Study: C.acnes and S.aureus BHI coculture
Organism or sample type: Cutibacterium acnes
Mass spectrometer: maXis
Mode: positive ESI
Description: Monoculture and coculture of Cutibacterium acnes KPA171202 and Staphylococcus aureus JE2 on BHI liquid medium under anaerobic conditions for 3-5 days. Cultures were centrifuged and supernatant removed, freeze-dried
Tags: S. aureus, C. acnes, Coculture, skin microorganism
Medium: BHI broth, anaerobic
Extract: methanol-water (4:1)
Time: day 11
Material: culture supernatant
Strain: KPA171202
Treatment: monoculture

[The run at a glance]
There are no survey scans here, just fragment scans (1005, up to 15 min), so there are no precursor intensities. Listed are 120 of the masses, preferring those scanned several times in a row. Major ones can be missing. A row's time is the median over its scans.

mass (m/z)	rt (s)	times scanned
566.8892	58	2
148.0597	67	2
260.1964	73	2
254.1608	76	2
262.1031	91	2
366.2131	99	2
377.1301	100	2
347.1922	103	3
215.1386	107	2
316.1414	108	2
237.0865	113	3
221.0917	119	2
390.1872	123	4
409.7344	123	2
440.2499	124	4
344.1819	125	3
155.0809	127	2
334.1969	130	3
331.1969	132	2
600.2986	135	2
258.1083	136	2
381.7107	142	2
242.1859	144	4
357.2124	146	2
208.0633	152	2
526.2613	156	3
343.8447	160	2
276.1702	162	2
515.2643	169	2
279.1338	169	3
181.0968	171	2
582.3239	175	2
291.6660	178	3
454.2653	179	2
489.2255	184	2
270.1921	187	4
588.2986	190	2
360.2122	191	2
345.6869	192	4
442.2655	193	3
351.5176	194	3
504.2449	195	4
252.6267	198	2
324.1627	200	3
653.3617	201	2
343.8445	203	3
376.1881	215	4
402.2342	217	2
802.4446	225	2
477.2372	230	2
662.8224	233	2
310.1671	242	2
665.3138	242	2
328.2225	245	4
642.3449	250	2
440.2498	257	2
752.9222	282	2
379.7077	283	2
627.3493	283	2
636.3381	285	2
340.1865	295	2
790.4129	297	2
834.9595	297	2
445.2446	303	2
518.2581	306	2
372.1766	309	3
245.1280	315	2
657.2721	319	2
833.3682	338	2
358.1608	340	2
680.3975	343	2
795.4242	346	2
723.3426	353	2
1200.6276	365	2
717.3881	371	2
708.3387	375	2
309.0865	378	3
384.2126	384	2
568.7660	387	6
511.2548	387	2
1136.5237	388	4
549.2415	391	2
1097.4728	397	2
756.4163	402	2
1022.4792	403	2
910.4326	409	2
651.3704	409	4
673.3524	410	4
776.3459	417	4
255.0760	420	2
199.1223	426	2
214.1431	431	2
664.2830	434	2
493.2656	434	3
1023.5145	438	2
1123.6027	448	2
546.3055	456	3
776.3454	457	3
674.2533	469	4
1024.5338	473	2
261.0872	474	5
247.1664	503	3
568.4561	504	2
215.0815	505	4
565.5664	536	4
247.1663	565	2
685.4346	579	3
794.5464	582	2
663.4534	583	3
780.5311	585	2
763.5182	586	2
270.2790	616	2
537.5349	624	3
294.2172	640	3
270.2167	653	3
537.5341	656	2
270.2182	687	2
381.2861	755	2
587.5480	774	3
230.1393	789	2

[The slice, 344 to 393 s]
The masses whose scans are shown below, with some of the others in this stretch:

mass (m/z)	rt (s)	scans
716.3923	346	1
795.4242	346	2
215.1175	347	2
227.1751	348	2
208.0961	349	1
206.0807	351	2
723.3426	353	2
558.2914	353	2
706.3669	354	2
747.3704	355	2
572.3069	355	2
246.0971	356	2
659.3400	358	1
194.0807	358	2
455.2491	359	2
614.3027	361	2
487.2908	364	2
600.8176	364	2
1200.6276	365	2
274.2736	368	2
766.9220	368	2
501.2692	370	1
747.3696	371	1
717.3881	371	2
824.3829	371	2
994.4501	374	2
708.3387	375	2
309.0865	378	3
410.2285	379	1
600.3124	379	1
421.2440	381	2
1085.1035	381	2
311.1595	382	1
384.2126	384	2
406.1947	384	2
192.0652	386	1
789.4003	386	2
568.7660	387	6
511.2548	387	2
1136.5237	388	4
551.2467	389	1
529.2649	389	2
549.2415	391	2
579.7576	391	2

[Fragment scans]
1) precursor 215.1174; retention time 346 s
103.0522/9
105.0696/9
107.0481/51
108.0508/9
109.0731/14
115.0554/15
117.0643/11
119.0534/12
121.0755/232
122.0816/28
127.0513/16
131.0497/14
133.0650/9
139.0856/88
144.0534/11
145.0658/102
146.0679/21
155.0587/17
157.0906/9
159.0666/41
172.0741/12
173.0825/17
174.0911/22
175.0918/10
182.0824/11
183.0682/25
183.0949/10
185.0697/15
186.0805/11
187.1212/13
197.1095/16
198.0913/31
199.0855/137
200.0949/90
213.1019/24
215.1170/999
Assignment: Ion C13H15N2O+, likely [M+H]+ of C13H14N2O; structure open. (p = 0.97).
Fragment ions:
215.1170: C13H15N2O+ (precursor)
199.0855: C12H11N2O+ (CH4 lost)
198.0913: C13H12NO+ (NH3 lost)
187.1212: C12H15N2+ (CO lost)
185.0697: C11H9N2O+ (C2H6 lost)
174.0911: C11H12NO+ (C2H3N lost)
172.0741: C11H10NO+ (C2H5N lost)
159.0666: C10H9NO+•
155.0587: C10H7N2+ (C3H8O lost)
139.0856: C7H11N2O+ (C6H4 lost)
121.0755: C7H9N2+ (C6H6O lost)
107.0481: C7H7O+
105.0696: C8H9+

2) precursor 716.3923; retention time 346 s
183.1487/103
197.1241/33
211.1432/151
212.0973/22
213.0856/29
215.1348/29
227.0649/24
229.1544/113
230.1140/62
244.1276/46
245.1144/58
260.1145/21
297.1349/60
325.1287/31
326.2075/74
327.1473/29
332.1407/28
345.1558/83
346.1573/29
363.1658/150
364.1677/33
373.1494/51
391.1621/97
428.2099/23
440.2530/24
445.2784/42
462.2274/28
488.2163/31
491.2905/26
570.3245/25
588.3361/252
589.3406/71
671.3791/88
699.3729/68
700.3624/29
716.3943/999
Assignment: Best ion formula, uncertain: C33H55N7NaO9+. This ion alone may not settle the call. (p = 0.84).
Fragment ions:
716.3943: C33H55N7NaO9+ (precursor)
700.3624: C32H51N7NaO9+ (CH4 lost)
488.2163: C17H33N6NaO9+•
440.2530: C25H34N3O4+
345.1558: C20H22N2NaO2+
327.1473: C22H19N2O+
260.1145: C15H15N3Na+
215.1348: C8H20N2NaO3+
211.1432: C11H19N2O2+
197.1241: C5H17N4O4+
183.1487: C10H19N2O+

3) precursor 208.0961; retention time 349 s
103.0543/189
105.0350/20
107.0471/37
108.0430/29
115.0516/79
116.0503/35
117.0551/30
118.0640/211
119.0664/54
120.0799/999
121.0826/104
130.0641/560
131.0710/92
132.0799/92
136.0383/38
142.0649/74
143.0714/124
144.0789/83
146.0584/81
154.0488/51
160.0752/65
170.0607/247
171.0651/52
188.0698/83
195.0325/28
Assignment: Ion C11H14NO3+, likely [M+H]+ of C11H13NO3; structure open. (p = 0.99).
Fragment ions:
160.0752: C10H10NO+ (CH4O2 lost)
154.0488: C7H8NO3+ (C4H6 lost)
146.0584: C9H8NO+ (C2H6O2 lost)
143.0714: C10H9N+•
142.0649: C10H8N+
132.0799: C9H10N+ (C2H4O3 lost)
130.0641: C9H8N+ (C2H6O3 lost)
120.0799: C8H10N+ (C3H4O3 lost)
118.0640: C8H8N+ (C3H6O3 lost)
103.0543: C8H7+

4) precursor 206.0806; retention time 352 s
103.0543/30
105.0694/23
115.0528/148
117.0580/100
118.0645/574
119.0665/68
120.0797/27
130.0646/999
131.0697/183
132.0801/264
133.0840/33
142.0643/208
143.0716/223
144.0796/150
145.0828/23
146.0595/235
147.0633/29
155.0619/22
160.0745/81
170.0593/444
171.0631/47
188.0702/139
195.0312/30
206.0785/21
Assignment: C11H11NO3, seen as [M+H]+. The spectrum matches Indolelactic acid, O=C(O)C(O)Cc1c[nH]c2ccccc12 (MSI level 2). Belongs to Organoheterocyclic compounds > Indoles and derivatives.
Fragment ions:
206.0785: C11H12NO3+ (precursor)
188.0702: C11H10NO2+ (H2O lost)
170.0593: C11H8NO+ (2 H2O lost)
160.0745: C10H10NO+ (CH2O2 lost)
146.0595: C9H8NO+ (C2H4O2 lost)
144.0796: C10H10N+ (CH2O3 lost)
143.0716: C10H9N+•
142.0643: C10H8N+ (CH2O2 + H2O lost)
132.0801: C9H10N+ (C2H2O3 lost)
130.0646: C9H8N+ indolylmethyl (quinolinium)
118.0645: C8H8N+ (C3H4O3 lost)
115.0528: C9H7+ (C2H5NO3 lost)
105.0694: C8H9+
103.0543: C8H7+

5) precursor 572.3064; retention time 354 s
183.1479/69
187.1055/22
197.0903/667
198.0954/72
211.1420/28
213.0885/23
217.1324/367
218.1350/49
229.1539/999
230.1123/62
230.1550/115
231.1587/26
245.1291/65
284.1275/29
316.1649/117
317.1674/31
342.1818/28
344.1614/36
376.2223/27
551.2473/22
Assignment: Ion C29H42N5O7+, likely [M+H]+ of C29H41N5O7; structure open. (p = 0.97).
Fragment ions:
316.1649: C17H22N3O3+
230.1123: C9H16N3O4+
229.1539: C11H21N2O3+
217.1324: C13H17N2O+
197.0903: C9H13N2O3+
183.1479: C10H19N2O+

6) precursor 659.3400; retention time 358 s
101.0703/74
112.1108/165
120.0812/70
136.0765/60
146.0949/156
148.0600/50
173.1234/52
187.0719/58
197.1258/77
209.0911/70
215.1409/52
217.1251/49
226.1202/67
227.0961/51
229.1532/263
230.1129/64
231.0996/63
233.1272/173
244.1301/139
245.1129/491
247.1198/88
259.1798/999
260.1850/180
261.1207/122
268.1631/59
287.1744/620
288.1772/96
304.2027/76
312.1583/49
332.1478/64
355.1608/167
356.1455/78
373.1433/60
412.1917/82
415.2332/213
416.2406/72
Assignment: Fragments with one fitting formula: 148.0600 C5H10NO4+, 101.0703 C4H9N2O+.

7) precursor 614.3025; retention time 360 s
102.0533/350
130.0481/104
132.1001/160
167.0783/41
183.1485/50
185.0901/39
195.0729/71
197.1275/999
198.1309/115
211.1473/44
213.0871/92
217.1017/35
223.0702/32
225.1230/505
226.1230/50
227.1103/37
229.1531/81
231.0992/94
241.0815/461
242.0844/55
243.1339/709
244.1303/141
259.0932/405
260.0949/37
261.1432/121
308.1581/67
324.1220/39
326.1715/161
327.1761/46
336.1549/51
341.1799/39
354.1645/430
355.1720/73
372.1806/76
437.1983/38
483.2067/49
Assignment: The ion is C27H44N5O11+. (p = 0.91).
Fragment ions:
483.2067: C21H31N4O9+
354.1645: C16H24N3O6+
336.1549: C16H22N3O5+
308.1581: C15H22N3O4+
261.1432: C11H21N2O5+
259.0932: C13H13N3O3+•
243.1339: C11H19N2O4+
241.0815: C10H13N2O5+
229.1531: C11H21N2O3+
225.1230: C11H17N2O3+
211.1473: C16H19+
197.1275: C10H17N2O2+
183.1485: C10H19N2O+

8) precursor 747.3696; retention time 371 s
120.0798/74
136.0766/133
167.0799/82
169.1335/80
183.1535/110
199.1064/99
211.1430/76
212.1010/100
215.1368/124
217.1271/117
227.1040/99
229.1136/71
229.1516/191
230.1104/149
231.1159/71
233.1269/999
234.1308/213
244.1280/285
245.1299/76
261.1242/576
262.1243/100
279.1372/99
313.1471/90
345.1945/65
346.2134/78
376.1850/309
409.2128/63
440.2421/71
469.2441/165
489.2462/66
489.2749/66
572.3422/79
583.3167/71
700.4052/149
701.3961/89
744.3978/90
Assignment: Ion C39H51N6O9+, likely [M+H]+ of C39H50N6O9; structure open. A better scan would help confirm this. (p = 0.86).
Fragment ions:
583.3167: C37H39N6O+
572.3422: C30H46N5O6+
376.1850: C19H26N3O5+
345.1945: C23H25N2O+
313.1471: C12H25O9+
279.1372: C19H19O2+
261.1242: C17H15N3+•
244.1280: C10H18N3O4+
233.1269: C13H17N2O2+
230.1104: C7H14N6O3+•
229.1136: C5H17N4O6+
211.1430: C11H19N2O2+
199.1064: C9H15N2O3+
169.1335: C9H17N2O+
167.0799: C8H11N2O2+
120.0798: C8H10N+

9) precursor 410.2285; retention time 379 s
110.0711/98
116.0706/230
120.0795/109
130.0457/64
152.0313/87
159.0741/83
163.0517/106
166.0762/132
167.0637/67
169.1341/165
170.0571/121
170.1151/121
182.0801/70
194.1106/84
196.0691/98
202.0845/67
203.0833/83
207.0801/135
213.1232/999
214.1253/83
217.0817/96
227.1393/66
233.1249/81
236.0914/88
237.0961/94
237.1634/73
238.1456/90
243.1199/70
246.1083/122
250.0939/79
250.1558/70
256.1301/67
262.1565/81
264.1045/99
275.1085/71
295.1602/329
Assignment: Ion C20H32N3O6+, likely [M+H]+ of C20H31N3O6; structure open. (p = 0.75). Class: Carboxylic acids and derivatives.
Fragment ions:
246.1083: C9H16N3O5+
237.1634: C18H21+
236.0914: C12H14NO4+
217.0817: C8H13N2O5+
213.1232: C10H17N2O3+
207.0801: C15H11O+
202.0845: C12H12NO2+
182.0801: C9H12NO3+
170.0571: C8H10O4+•
166.0762: C13H10+•
120.0795: C8H10N+
116.0706: C5H10NO2+
110.0711: C5H8N3+
Candidates for C20H31N3O6 [M+H]+, with the chance of each:
CC(C)(C)OC(=O)N1CCCC1C(=O)N1CCCC1C(=O)N1CCCC1C(=O)O: 0.44
other: 0.56

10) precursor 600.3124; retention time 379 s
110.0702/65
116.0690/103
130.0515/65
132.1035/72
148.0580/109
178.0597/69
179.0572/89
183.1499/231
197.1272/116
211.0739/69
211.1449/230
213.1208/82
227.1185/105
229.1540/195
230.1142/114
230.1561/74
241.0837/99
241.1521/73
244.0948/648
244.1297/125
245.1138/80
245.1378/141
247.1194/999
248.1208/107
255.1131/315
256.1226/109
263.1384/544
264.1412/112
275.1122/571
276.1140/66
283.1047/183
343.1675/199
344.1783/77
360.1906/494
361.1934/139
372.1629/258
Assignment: Best ion formula, uncertain: C29H42N7O7+. (p = 0.51).
Fragment ions:
372.1629: C15H24N4O7+•
343.1675: C24H23O2+
263.1384: C14H19N2O3+
256.1226: C20H16+•
247.1194: C14H17NO3+•
245.1138: C11H13N6O+
244.1297: C11H14N7+
244.0948: C14H14NO3+
230.1142: C10H12N7+
229.1540: C11H21N2O3+
211.0739: C14H11O2+
197.1272: C10H17N2O2+
178.0597: C8H8N3O2+
110.0702: C5H8N3+

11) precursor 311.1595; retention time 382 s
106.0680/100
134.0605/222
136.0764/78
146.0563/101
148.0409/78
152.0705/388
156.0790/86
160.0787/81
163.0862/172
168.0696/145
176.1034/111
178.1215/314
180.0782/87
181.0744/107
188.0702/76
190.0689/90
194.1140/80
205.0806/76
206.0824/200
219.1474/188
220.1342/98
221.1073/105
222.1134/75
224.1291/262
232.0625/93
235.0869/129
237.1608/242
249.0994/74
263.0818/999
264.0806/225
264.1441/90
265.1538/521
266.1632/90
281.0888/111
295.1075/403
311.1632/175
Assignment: Mass differences fit CH2O2 to 265.1538. Fragments with one fitting formula: 152.0705 C8H10NO2+.

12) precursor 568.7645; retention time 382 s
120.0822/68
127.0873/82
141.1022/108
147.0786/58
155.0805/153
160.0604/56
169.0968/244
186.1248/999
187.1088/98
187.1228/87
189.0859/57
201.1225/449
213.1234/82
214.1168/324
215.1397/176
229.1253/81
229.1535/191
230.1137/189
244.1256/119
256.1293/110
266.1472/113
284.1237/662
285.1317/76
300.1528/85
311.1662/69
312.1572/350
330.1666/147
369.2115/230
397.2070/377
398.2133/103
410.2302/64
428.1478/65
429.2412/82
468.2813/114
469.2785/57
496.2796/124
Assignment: Fragments with one fitting formula: 169.0968 C8H13N2O2+, 141.1022 C7H13N2O+.

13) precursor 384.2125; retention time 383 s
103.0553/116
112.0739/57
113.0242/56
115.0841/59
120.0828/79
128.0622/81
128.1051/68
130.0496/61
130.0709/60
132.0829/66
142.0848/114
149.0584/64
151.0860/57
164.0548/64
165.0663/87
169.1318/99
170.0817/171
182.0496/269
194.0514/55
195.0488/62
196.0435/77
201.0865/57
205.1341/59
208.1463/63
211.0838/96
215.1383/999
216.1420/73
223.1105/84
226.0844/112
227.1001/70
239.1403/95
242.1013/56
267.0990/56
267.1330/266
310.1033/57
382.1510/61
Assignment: Best ion formula, uncertain: C18H30N3O6+. (p = 0.84).
Fragment ions:
267.1330: C13H19N2O4+
242.1013: C11H16NO5+
223.1105: C16H15O+
215.1383: C10H19N2O3+
201.0865: C8H13N2O4+
169.1318: C9H17N2O+
164.0548: C5H10NO5+
151.0860: C8H11N2O+
149.0584: C9H9O2+
142.0848: C7H12NO2+
130.0496: C5H8NO3+

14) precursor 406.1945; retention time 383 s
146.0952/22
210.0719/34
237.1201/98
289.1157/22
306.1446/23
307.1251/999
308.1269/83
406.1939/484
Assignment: Ion C18H29N3NaO6+, likely [M+Na]+ of C18H29N3O6; structure open. (p = 0.98).
Fragment ions:
406.1939: C18H29N3NaO6+ (precursor)
307.1251: C13H20N2NaO5+ (C5H9NO lost)
237.1201: C10H18N2NaO3+

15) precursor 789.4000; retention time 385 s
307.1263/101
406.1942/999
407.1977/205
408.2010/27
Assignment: Elutes with scan 14, and together they fit one molecule, C18H29N3O6, as [M+Na]+ there and [2M+Na]+ here. The ion is then C36H58N6NaO12+.

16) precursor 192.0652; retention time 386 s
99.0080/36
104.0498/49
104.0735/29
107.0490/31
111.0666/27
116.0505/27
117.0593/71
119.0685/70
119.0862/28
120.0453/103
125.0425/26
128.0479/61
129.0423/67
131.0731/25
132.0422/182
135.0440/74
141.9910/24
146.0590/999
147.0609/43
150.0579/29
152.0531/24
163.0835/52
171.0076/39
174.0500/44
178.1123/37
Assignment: Ion C10H10NO3+, likely [M+H]+ of C10H9NO3; structure open. (p = 0.95).
Fragment ions:
146.0590: C9H8NO+ (CH2O2 lost)
135.0440: C8H7O2+ (C2H3NO lost)
128.0479: C9H6N+ (CH2O2 + H2O lost)
104.0498: C7H6N+ (C3H4O3 lost)
Candidates for C10H9NO3 [M+H]+, with the chance of each:
(2-oxo-2,3-dihydro-1H-indol-3-yl)acetic acid, O=C(O)CC1C(O)=Nc2ccccc21: 0.10
other: 0.90

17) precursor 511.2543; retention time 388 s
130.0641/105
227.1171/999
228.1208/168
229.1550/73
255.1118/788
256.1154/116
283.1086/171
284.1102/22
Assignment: Ion C27H35N4O6+, likely [M+H]+ of C27H34N4O6; structure open. (p = 0.95).
Fragment ions:
255.1118: C15H15N2O2+
227.1171: C14H15N2O+
130.0641: C9H8N+

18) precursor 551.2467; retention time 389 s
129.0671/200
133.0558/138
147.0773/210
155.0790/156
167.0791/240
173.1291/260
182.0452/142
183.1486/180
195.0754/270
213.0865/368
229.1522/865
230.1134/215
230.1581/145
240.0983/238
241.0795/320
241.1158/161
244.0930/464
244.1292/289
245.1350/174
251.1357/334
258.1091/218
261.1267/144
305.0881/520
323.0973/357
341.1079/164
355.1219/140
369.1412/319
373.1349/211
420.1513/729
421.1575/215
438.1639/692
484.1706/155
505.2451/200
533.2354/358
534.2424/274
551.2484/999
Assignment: Mass differences fit H2O to 533.2354. Tentative formulas, best first: C27H36N4NaO7+ 0.13.

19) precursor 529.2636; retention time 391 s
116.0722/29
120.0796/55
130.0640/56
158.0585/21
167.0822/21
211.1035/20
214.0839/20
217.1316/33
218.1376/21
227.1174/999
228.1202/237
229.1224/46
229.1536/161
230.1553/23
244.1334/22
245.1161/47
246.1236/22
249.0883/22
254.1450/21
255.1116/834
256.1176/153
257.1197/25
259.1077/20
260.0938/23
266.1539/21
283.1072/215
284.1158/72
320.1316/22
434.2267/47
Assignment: Best ion formula, uncertain: C27H37N4O7+. This ion alone may not settle the call. (p = 0.61).
Fragment ions:
434.2267: C22H32N3O6+ (C5H5NO lost)
284.1158: C19H14N3+
283.1072: C16H15N2O3+
255.1116: C15H15N2O2+
245.1161: C15H17O3+
229.1536: C11H21N2O3+
227.1174: C14H15N2O+
130.0640: C9H8N+
120.0796: C8H10N+

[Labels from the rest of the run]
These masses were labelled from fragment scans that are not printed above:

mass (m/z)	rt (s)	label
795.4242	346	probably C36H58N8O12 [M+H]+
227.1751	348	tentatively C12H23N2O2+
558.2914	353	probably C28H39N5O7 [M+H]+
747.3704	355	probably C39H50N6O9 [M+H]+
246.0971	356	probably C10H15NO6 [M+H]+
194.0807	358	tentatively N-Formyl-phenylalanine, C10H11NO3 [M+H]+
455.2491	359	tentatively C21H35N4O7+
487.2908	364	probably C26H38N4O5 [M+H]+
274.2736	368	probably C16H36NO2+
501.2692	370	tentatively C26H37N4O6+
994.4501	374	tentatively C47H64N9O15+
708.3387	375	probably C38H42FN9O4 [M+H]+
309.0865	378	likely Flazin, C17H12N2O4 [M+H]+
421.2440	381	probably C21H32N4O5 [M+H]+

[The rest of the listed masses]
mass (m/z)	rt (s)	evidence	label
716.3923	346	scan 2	tentatively C33H55N7NaO9+
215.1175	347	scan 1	probably C13H14N2O [M+H]+
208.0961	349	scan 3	probably C11H13NO3 [M+H]+
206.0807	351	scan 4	putatively Indolelactic acid, C11H11NO3 [M+H]+
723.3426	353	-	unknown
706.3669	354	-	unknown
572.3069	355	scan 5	probably C29H41N5O7 [M+H]+
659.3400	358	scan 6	unknown
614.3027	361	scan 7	C27H44N5O11+
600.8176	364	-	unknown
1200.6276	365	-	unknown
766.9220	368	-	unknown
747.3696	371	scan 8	probably C39H50N6O9 [M+H]+
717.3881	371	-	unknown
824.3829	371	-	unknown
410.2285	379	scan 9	probably C20H31N3O6 [M+H]+
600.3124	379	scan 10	tentatively C29H42N7O7+
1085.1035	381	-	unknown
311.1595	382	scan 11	unknown
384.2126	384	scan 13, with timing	probably [M+H]+ of the molecule that gives 406.1947 (C18H29N3O6)
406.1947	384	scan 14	probably C18H29N3O6 [M+Na]+
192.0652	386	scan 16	probably C10H9NO3 [M+H]+
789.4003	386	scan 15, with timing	probably [2M+Na]+ of the molecule that gives 406.1947 (C18H29N3O6)
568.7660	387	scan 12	unknown
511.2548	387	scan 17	probably C27H34N4O6 [M+H]+
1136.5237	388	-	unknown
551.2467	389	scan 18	unknown
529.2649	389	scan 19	tentatively C27H37N4O7+
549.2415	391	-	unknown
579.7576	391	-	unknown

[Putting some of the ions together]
- At 384 s, 3 masses probably come from one molecule, C18H29N3O6: 406.1947 [M+Na]+, 384.2126 [M+H]+ and 789.4003 [2M+Na]+.